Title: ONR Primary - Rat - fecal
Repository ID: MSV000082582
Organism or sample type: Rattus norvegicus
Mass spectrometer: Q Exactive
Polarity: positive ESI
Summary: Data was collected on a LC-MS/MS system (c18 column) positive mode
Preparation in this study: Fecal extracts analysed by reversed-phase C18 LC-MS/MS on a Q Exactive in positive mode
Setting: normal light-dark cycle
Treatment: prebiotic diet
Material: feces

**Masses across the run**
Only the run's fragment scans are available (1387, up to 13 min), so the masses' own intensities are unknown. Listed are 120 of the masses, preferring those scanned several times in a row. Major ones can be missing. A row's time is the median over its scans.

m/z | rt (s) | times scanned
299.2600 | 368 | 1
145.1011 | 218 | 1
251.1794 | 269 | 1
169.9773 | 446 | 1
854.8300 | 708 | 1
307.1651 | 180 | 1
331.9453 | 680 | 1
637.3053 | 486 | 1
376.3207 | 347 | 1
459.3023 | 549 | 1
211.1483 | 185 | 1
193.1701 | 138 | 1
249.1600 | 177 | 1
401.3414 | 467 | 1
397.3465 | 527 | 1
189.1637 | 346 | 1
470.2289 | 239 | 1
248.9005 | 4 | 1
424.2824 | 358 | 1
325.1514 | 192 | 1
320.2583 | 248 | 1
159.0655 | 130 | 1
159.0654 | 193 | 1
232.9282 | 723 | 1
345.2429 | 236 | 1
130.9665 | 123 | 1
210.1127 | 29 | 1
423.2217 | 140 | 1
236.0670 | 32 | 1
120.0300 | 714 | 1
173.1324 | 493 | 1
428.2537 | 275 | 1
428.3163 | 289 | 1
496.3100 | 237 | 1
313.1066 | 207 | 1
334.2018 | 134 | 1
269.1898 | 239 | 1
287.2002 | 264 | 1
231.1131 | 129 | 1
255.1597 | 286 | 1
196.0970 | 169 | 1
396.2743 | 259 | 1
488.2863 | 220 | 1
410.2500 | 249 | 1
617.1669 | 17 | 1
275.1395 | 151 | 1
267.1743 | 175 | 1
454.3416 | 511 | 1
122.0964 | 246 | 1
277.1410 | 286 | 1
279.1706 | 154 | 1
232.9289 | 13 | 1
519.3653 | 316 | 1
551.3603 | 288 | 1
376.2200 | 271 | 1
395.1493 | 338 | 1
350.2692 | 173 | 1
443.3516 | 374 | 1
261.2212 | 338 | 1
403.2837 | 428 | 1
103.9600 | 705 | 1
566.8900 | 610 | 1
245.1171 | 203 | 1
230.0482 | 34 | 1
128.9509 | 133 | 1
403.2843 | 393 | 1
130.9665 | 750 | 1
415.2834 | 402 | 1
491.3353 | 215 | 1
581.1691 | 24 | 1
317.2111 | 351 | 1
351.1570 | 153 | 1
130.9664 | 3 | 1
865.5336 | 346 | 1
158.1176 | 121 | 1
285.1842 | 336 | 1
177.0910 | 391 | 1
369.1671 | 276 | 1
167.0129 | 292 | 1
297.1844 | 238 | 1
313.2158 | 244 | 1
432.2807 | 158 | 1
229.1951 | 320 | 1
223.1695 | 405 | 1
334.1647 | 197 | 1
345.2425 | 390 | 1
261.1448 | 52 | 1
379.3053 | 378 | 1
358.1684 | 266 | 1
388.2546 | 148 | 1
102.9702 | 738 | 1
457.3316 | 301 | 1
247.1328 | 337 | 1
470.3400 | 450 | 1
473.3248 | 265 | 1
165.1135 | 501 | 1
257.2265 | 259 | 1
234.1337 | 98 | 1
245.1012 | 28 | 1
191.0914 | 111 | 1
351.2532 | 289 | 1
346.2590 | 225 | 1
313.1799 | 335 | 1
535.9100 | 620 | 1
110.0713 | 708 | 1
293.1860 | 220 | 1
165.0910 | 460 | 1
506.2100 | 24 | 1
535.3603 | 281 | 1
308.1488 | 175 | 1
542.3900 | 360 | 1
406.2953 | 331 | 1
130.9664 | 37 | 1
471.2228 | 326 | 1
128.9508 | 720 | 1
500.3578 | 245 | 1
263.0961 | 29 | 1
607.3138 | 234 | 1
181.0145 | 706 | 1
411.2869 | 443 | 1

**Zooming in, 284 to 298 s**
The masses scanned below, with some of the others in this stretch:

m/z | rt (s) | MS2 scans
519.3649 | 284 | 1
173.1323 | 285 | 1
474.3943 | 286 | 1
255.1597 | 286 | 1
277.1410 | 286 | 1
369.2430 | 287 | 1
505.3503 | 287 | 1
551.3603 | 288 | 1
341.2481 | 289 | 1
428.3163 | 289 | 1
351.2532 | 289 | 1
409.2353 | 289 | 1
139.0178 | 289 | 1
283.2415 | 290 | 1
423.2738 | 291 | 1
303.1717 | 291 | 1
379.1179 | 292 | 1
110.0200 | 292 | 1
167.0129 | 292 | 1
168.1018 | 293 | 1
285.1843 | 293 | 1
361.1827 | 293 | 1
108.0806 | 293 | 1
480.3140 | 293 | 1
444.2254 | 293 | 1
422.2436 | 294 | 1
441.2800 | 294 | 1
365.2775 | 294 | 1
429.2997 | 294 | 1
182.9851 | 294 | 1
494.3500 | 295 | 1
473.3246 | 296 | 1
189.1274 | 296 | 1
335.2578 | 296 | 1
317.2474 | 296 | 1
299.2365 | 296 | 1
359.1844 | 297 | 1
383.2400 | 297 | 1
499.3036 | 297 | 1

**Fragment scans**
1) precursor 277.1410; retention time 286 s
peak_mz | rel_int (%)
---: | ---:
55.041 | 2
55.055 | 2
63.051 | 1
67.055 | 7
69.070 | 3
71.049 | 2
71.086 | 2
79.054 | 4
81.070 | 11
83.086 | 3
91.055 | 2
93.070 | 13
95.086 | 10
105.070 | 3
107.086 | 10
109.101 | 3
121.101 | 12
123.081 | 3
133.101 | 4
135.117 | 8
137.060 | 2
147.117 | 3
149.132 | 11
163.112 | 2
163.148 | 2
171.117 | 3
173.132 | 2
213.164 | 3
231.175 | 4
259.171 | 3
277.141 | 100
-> C14H22NaO4+; most likely C14H22O4 as [M+Na]+. No structure assigned. Confidence 0.88.
Assigned peaks: 55.055 C4H7+; 67.055 C5H7+; 69.070 C5H9+; 71.049 C4H7O+; 71.086 C5H11+; 79.054 C6H7+; 81.070 C6H9+; 83.086 C6H11+; 91.055 C7H7+; 93.070 C7H9+; 95.086 C7H11+; 105.070 C8H9+; 107.086 C8H11+; 109.101 C8H13+; 121.101 C9H13+; 123.081 C8H11O+; 133.101 C10H13+; 135.117 C10H15+; 137.060 C8H9O2+; 147.117 C11H15+; 149.132 C11H17+; 163.112 C11H15O+; 163.148 C12H19+; 171.117 C13H15+; 173.132 C13H17+; 277.141 precursor

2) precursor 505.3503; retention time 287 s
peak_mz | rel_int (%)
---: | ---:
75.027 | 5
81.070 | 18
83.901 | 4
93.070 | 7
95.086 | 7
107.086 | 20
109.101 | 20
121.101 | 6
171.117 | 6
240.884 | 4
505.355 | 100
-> Tentative composition C30H49O6+. This ion alone may not settle the call. Confidence 0.59.
Assigned peaks: 81.070 C6H9+; 93.070 C7H9+; 95.086 C7H11+; 107.086 C8H11+; 109.101 C8H13+; 121.101 C9H13+; 171.117 C13H15+; 505.355 precursor

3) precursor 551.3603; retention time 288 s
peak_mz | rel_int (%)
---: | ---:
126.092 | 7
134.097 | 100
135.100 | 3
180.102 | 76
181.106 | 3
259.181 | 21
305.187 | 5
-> Fragments with one fitting formula: 134.097 C9H12N+, 126.092 C7H12NO+.

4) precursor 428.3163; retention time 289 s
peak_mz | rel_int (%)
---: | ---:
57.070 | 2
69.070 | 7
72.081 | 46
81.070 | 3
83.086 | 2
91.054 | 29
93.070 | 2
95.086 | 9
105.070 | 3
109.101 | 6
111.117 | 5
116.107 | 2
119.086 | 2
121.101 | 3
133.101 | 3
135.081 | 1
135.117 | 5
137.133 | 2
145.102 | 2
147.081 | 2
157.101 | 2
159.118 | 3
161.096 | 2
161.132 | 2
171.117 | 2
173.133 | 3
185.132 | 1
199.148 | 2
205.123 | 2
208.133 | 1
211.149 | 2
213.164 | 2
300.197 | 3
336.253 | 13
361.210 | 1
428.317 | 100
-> The ion is C27H42NO3+. Confidence 1.00.
Assigned peaks: 57.070 C4H9+; 69.070 C5H9+; 72.081 C4H10N+; 81.070 C6H9+; 83.086 C6H11+; 91.054 C7H7+; 95.086 C7H11+; 105.070 C8H9+; 109.101 C8H13+; 111.117 C8H15+; 121.101 C9H13+; 133.101 C10H13+; 135.117 C10H15+; 145.102 C11H13+; 159.118 C12H15+; 161.096 C11H13O+; 161.132 C12H17+; 171.117 C13H15+; 173.133 C13H17+; 205.123 C13H17O2+; 213.164 C16H21+; 300.197 C19H26NO2+; 336.253 C20H34NO3+ loss of C7H8; 428.317 precursor

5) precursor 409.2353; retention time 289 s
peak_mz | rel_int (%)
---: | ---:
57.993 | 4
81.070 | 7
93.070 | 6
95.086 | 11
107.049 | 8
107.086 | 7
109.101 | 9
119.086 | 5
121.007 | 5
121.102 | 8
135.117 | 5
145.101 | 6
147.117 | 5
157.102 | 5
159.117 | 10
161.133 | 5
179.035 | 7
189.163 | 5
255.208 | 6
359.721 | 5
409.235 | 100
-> Tentative composition C24H34NaO4+. Confidence 0.55.
Assigned peaks: 81.070 C6H9+; 93.070 C7H9+; 95.086 C7H11+; 107.049 C7H7O+; 107.086 C8H11+; 109.101 C8H13+; 119.086 C9H11+; 121.102 C9H13+; 135.117 C10H15+; 145.101 C11H13+; 147.117 C11H15+; 157.102 C12H13+; 159.117 C12H15+; 161.133 C12H17+; 179.035 C9H7O4+; 189.163 C14H21+; 409.235 precursor

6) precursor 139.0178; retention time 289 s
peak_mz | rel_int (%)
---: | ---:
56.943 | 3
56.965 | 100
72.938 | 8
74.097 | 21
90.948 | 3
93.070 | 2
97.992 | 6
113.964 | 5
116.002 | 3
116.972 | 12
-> Reads as inorganic or metal-containing ion. Confidence 0.80.

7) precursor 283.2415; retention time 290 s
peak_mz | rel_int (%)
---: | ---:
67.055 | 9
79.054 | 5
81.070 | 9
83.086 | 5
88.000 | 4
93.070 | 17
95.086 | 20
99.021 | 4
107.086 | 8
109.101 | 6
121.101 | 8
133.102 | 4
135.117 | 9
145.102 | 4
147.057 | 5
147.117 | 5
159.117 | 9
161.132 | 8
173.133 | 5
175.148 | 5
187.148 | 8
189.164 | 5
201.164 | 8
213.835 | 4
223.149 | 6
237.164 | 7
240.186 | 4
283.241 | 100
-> Tentative composition C21H31+. Confidence 0.80.
Chance of each structure: CCC1=CCC2C3CCC4=CCCCC4(C)C3=CCC12C as [M+H]+: 14%; Allylestrenol, C=CCC1(O)CCC2C3CCC4=CCCCC4C3CCC21C as [M+H-H2O]+: 8%; CC=C1CCC2C3CCC4=CCCCC4(C)C3=CCC12C as [M+H]+: 7%; not listed: 71%
Assigned peaks: 67.055 C5H7+; 79.054 C6H7+; 81.070 C6H9+; 83.086 C6H11+; 93.070 C7H9+; 95.086 C7H11+; 107.086 C8H11+; 109.101 C8H13+; 121.101 C9H13+; 133.102 C10H13+; 135.117 C10H15+; 145.102 C11H13+; 147.117 C11H15+; 159.117 C12H15+; 161.132 C12H17+; 173.133 C13H17+; 175.148 C13H19+; 187.148 C14H19+ loss of C7H12; 189.164 C14H21+ loss of C7H10; 201.164 C15H21+ loss of C6H10; 283.241 precursor

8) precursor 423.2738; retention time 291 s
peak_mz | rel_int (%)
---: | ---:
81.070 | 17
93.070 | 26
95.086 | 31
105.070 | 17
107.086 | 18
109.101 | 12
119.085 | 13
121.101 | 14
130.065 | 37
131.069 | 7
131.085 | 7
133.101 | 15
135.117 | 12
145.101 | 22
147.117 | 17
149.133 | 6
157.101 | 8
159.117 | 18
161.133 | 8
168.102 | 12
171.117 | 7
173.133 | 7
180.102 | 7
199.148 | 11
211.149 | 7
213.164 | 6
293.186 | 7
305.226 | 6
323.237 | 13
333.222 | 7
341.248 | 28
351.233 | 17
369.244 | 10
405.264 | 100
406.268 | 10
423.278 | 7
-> C24H39O6+; most likely C24H38O6 as [M+H]+. No structure assigned. This scan alone may not settle the call. Confidence 0.87.
Assigned peaks: 81.070 C6H9+; 93.070 C7H9+; 95.086 C7H11+; 105.070 C8H9+; 107.086 C8H11+; 109.101 C8H13+; 119.085 C9H11+; 121.101 C9H13+; 131.085 C10H11+; 133.101 C10H13+; 135.117 C10H15+; 145.101 C11H13+; 147.117 C11H15+; 149.133 C11H17+; 157.101 C12H13+; 159.117 C12H15+; 161.133 C12H17+; 171.117 C13H15+; 173.133 C13H17+; 199.148 C15H19+; 211.149 C16H19+; 213.164 C16H21+; 305.226 C23H29+; 323.237 C23H31O+; 333.222 C24H29O+; 341.248 C23H33O2+; 351.233 C24H31O2+; 369.244 C24H33O3+ loss of 3 H2O; 405.264 C24H37O5+ loss of H2O; 423.278 precursor

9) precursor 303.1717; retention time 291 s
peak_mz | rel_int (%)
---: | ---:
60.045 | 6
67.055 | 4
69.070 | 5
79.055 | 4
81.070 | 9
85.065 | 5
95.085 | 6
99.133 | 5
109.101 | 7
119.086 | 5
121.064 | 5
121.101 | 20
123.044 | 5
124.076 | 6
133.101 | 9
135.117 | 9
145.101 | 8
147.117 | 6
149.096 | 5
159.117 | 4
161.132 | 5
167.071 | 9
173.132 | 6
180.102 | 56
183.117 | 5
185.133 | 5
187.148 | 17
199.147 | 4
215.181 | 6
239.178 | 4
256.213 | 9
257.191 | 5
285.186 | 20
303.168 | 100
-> Fragments with one fitting formula: 173.132 C13H17+, 167.071 C9H11O3+, 159.117 C12H15+, 149.096 C10H13O+, 147.117 C11H15+, 145.101 C11H13+, 135.117 C10H15+, 133.101 C10H13+, 124.076 C7H10NO+, 123.044 C7H7O2+, 121.101 C9H13+, 119.086 C9H11+, 109.101 C8H13+, 95.085 C7H11+, 85.065 C5H9O+, 81.070 C6H9+, 79.055 C6H7+, 69.070 C5H9+, 67.055 C5H7+, 60.045 C2H6NO+.

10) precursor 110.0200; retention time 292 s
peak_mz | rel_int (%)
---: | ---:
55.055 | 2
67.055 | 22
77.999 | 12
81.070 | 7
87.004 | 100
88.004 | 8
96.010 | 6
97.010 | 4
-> Unknown.

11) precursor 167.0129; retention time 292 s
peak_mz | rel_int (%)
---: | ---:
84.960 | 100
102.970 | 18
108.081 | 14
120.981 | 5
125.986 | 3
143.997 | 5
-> Reads as inorganic or metal-containing ion. Confidence 0.80.

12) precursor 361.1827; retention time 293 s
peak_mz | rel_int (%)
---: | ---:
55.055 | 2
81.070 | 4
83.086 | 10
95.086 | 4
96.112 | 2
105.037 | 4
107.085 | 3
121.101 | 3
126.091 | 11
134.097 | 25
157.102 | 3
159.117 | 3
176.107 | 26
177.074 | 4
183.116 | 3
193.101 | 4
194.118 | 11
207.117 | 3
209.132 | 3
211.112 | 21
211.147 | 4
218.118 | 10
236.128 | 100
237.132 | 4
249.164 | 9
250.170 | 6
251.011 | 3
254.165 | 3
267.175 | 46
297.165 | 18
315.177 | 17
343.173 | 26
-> Mass differences fit H2O to 343.173. Fragments with one fitting formula: 134.097 C9H12N+, 126.091 C7H12NO+, 83.086 C6H11+.

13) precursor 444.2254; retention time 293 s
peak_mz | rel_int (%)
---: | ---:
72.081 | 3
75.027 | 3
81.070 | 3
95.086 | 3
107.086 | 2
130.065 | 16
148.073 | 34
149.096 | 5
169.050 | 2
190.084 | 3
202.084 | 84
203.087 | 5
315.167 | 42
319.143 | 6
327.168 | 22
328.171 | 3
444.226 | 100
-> Tentative composition C25H31N3NaO3+. Confidence 0.89. Class: Indoles and derivatives.
Assigned peaks: 130.065 C9H8N+; 148.073 C7H11NNaO+; 149.096 C10H13O+; 202.084 C10H13NNaO2+; 315.167 C16H24N2NaO3+; 319.143 C18H20N2NaO2+; 327.168 C17H24N2NaO3+; 444.226 precursor

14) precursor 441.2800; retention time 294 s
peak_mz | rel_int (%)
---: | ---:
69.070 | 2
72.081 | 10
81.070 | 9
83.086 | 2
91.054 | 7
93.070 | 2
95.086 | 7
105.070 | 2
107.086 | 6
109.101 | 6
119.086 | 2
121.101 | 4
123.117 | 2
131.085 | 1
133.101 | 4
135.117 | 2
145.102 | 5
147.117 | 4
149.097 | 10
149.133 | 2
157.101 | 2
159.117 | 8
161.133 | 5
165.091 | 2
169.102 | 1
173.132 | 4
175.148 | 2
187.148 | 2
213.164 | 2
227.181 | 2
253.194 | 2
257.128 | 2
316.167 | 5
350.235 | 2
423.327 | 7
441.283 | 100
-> Fragments with one fitting formula: 173.132 C13H17+, 169.102 C13H13+, 161.133 C12H17+, 159.117 C12H15+, 157.101 C12H13+, 149.133 C11H17+, 149.097 C10H13O+, 147.117 C11H15+, 145.102 C11H13+, 135.117 C10H15+, 133.101 C10H13+, 123.117 C9H15+, 121.101 C9H13+, 119.086 C9H11+, 109.101 C8H13+, 107.086 C8H11+, 105.070 C8H9+, 95.086 C7H11+, 93.070 C7H9+, 91.054 C7H7+, 83.086 C6H11+, 81.070 C6H9+, 72.081 C4H10N+, 69.070 C5H9+. Possible markers: 91.054 (benzyl or tropylium). Ranked ion formulas (unconfirmed): C23H41N2O4S+, score 0.09.

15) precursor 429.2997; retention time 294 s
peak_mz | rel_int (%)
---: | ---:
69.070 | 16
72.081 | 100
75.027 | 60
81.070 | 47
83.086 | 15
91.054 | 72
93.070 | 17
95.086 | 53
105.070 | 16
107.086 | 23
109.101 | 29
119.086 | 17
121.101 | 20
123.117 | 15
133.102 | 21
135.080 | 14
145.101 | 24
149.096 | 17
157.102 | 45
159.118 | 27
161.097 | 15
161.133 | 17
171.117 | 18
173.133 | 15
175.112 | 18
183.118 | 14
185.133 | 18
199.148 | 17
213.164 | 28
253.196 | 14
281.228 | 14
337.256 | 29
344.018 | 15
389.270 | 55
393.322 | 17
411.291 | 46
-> The ion is C27H41O4+. Confidence 1.00.
Chance of each structure for C27H40O4 [M+H]+: CC(=O)OC1CC2C3(C)CCCC(C)(C)C3CCC2(C)C2CC=C(C=O)C(C=O)C12C: 19%; C=C1CCC(O)CC1=CC=C1CCCC2(C)C1CCC2C(C)CC1CC(C)(O)C(=O)O1: 6%; not listed: 75%
Assigned peaks: 69.070 C5H9+; 81.070 C6H9+; 83.086 C6H11+; 91.054 C7H7+; 93.070 C7H9+; 95.086 C7H11+; 105.070 C8H9+; 107.086 C8H11+; 109.101 C8H13+; 119.086 C9H11+; 121.101 C9H13+; 123.117 C9H15+; 133.102 C10H13+; 135.080 C9H11O+; 145.101 C11H13+; 149.096 C10H13O+; 157.102 C12H13+; 159.118 C12H15+; 161.097 C11H13O+; 161.133 C12H17+; 171.117 C13H15+; 173.133 C13H17+; 175.112 C12H15O+; 183.118 C14H15+; 185.133 C14H17+; 199.148 C15H19+; 213.164 C16H21+; 253.196 C19H25+; 389.270 C24H37O4+ loss of C3H4; 411.291 C27H39O3+ loss of H2O

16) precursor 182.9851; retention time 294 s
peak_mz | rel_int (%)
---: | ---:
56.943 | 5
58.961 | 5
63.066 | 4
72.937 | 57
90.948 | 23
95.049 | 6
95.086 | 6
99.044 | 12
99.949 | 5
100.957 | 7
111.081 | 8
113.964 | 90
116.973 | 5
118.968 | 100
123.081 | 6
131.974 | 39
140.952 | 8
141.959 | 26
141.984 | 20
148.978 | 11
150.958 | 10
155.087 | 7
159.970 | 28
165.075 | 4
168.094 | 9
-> Reads as inorganic or metal-containing ion. Confidence 0.80.

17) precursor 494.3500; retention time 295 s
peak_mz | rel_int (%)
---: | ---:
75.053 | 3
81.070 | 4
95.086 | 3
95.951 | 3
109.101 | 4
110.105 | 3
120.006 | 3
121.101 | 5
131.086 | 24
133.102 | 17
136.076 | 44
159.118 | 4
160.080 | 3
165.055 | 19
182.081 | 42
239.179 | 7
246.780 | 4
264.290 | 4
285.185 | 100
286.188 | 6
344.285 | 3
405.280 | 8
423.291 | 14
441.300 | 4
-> Fragments with one fitting formula: 136.076 C8H10NO+, 133.102 C10H13+, 131.086 C10H11+, 121.101 C9H13+. Possible markers: 136.076 (tyrosine immonium).

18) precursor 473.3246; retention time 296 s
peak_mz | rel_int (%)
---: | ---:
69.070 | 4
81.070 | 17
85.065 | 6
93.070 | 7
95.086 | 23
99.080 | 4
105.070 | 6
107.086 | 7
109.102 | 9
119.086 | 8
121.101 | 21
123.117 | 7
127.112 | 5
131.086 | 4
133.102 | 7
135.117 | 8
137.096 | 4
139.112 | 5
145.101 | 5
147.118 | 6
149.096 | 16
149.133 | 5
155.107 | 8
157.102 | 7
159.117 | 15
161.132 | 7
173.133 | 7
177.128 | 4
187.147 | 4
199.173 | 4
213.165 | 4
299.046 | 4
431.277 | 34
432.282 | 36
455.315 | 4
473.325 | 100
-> C29H45O5+; most likely C29H44O5 as [M+H]+. No structure assigned. This scan alone may not settle the call. Confidence 0.84.
Assigned peaks: 69.070 C5H9+; 81.070 C6H9+; 85.065 C5H9O+; 93.070 C7H9+; 95.086 C7H11+; 99.080 C6H11O+; 105.070 C8H9+; 107.086 C8H11+; 109.102 C8H13+; 119.086 C9H11+; 121.101 C9H13+; 123.117 C9H15+; 127.112 C8H15O+; 131.086 C10H11+; 133.102 C10H13+; 135.117 C10H15+; 137.096 C9H13O+; 139.112 C9H15O+; 145.101 C11H13+; 147.118 C11H15+; 149.096 C10H13O+; 149.133 C11H17+; 155.107 C9H15O2+; 157.102 C12H13+; 159.117 C12H15+; 161.132 C12H17+; 173.133 C13H17+; 177.128 C12H17O+; 213.165 C16H21+; 455.315 C29H43O4+ loss of H2O; 473.325 precursor

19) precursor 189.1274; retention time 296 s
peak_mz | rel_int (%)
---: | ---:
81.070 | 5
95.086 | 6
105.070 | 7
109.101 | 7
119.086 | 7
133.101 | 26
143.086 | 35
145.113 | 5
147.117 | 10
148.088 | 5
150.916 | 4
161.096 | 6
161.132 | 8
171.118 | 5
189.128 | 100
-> The ion is C13H17O+. This scan alone may not settle the call. Confidence 0.98.
Assigned peaks: 81.070 C6H9+; 95.086 C7H11+ loss of C6H6O; 105.070 C8H9+ loss of C5H8O; 109.101 C8H13+ loss of C5H4O; 119.086 C9H11+ loss of C4H6O; 133.101 C10H13+ loss of C3H4O; 143.086 C11H11+ loss of C2H6O; 147.117 C11H15+ loss of C2H2O; 148.088 C10H12O+•; 161.096 C11H13O+ loss of C2H4; 161.132 C12H17+ loss of CO; 171.118 C13H15+ loss of H2O; 189.128 precursor

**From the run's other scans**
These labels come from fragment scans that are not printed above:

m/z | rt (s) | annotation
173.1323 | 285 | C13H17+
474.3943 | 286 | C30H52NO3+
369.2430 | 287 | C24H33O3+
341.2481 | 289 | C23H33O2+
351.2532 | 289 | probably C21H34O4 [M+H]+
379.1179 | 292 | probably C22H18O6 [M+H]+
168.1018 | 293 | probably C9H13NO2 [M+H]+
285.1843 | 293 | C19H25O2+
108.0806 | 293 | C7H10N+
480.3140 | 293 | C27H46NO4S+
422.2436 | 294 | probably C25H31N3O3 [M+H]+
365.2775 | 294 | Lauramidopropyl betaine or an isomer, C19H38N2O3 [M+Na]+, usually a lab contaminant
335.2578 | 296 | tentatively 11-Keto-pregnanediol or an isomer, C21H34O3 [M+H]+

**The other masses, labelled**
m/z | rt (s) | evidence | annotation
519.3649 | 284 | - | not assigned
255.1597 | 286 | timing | probably [M+H]+ of the molecule that gives 277.1410 (C14H22O4)
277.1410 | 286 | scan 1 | probably C14H22O4 [M+Na]+
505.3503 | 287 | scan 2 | tentatively C30H49O6+
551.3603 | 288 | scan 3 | not assigned
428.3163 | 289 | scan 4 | C27H42NO3+
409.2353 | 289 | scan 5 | tentatively C24H34NaO4+
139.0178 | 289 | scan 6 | probably an inorganic or metal-containing ion
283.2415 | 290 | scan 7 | tentatively C21H31+
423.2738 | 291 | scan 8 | probably C24H38O6 [M+H]+
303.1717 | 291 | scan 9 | not assigned
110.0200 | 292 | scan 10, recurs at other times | not assigned (perhaps background, or a peak's tail)
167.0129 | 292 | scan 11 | probably an inorganic or metal-containing ion
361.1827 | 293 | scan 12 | not assigned
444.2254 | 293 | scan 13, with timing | probably [M+Na]+ of the molecule that gives 422.2436 (C25H31N3O3)
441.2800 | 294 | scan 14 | not assigned
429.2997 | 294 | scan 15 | C27H41O4+
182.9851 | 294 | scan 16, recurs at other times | probably an inorganic or metal-containing ion (perhaps background, or a peak's tail)
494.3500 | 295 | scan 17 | not assigned
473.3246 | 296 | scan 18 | probably C29H44O5 [M+H]+
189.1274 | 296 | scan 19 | probably C13H17O+
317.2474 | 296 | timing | probably [M+H-H2O]+ of the molecule that gives 335.2578 (tentatively 11-Keto-pregnanediol or an isomer)
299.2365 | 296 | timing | probably [M+H-2H2O]+ of the molecule that gives 335.2578 (tentatively 11-Keto-pregnanediol or an isomer)
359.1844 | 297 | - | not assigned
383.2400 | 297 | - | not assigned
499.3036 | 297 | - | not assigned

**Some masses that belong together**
- At 286 s, 2 masses probably come from one molecule, C14H22O4: 277.1410 [M+Na]+ and 255.1597 [M+H]+.
- At 294 s, 2 masses probably come from one molecule, C25H31N3O3: 422.2436 [M+H]+ and 444.2254 [M+Na]+.
- At 296 s, 3 masses probably come from one molecule, tentatively 11-Keto-pregnanediol or an isomer (C21H34O3): 335.2578 [M+H]+, 317.2474 [M+H-H2O]+ and 299.2365 [M+H-2H2O]+.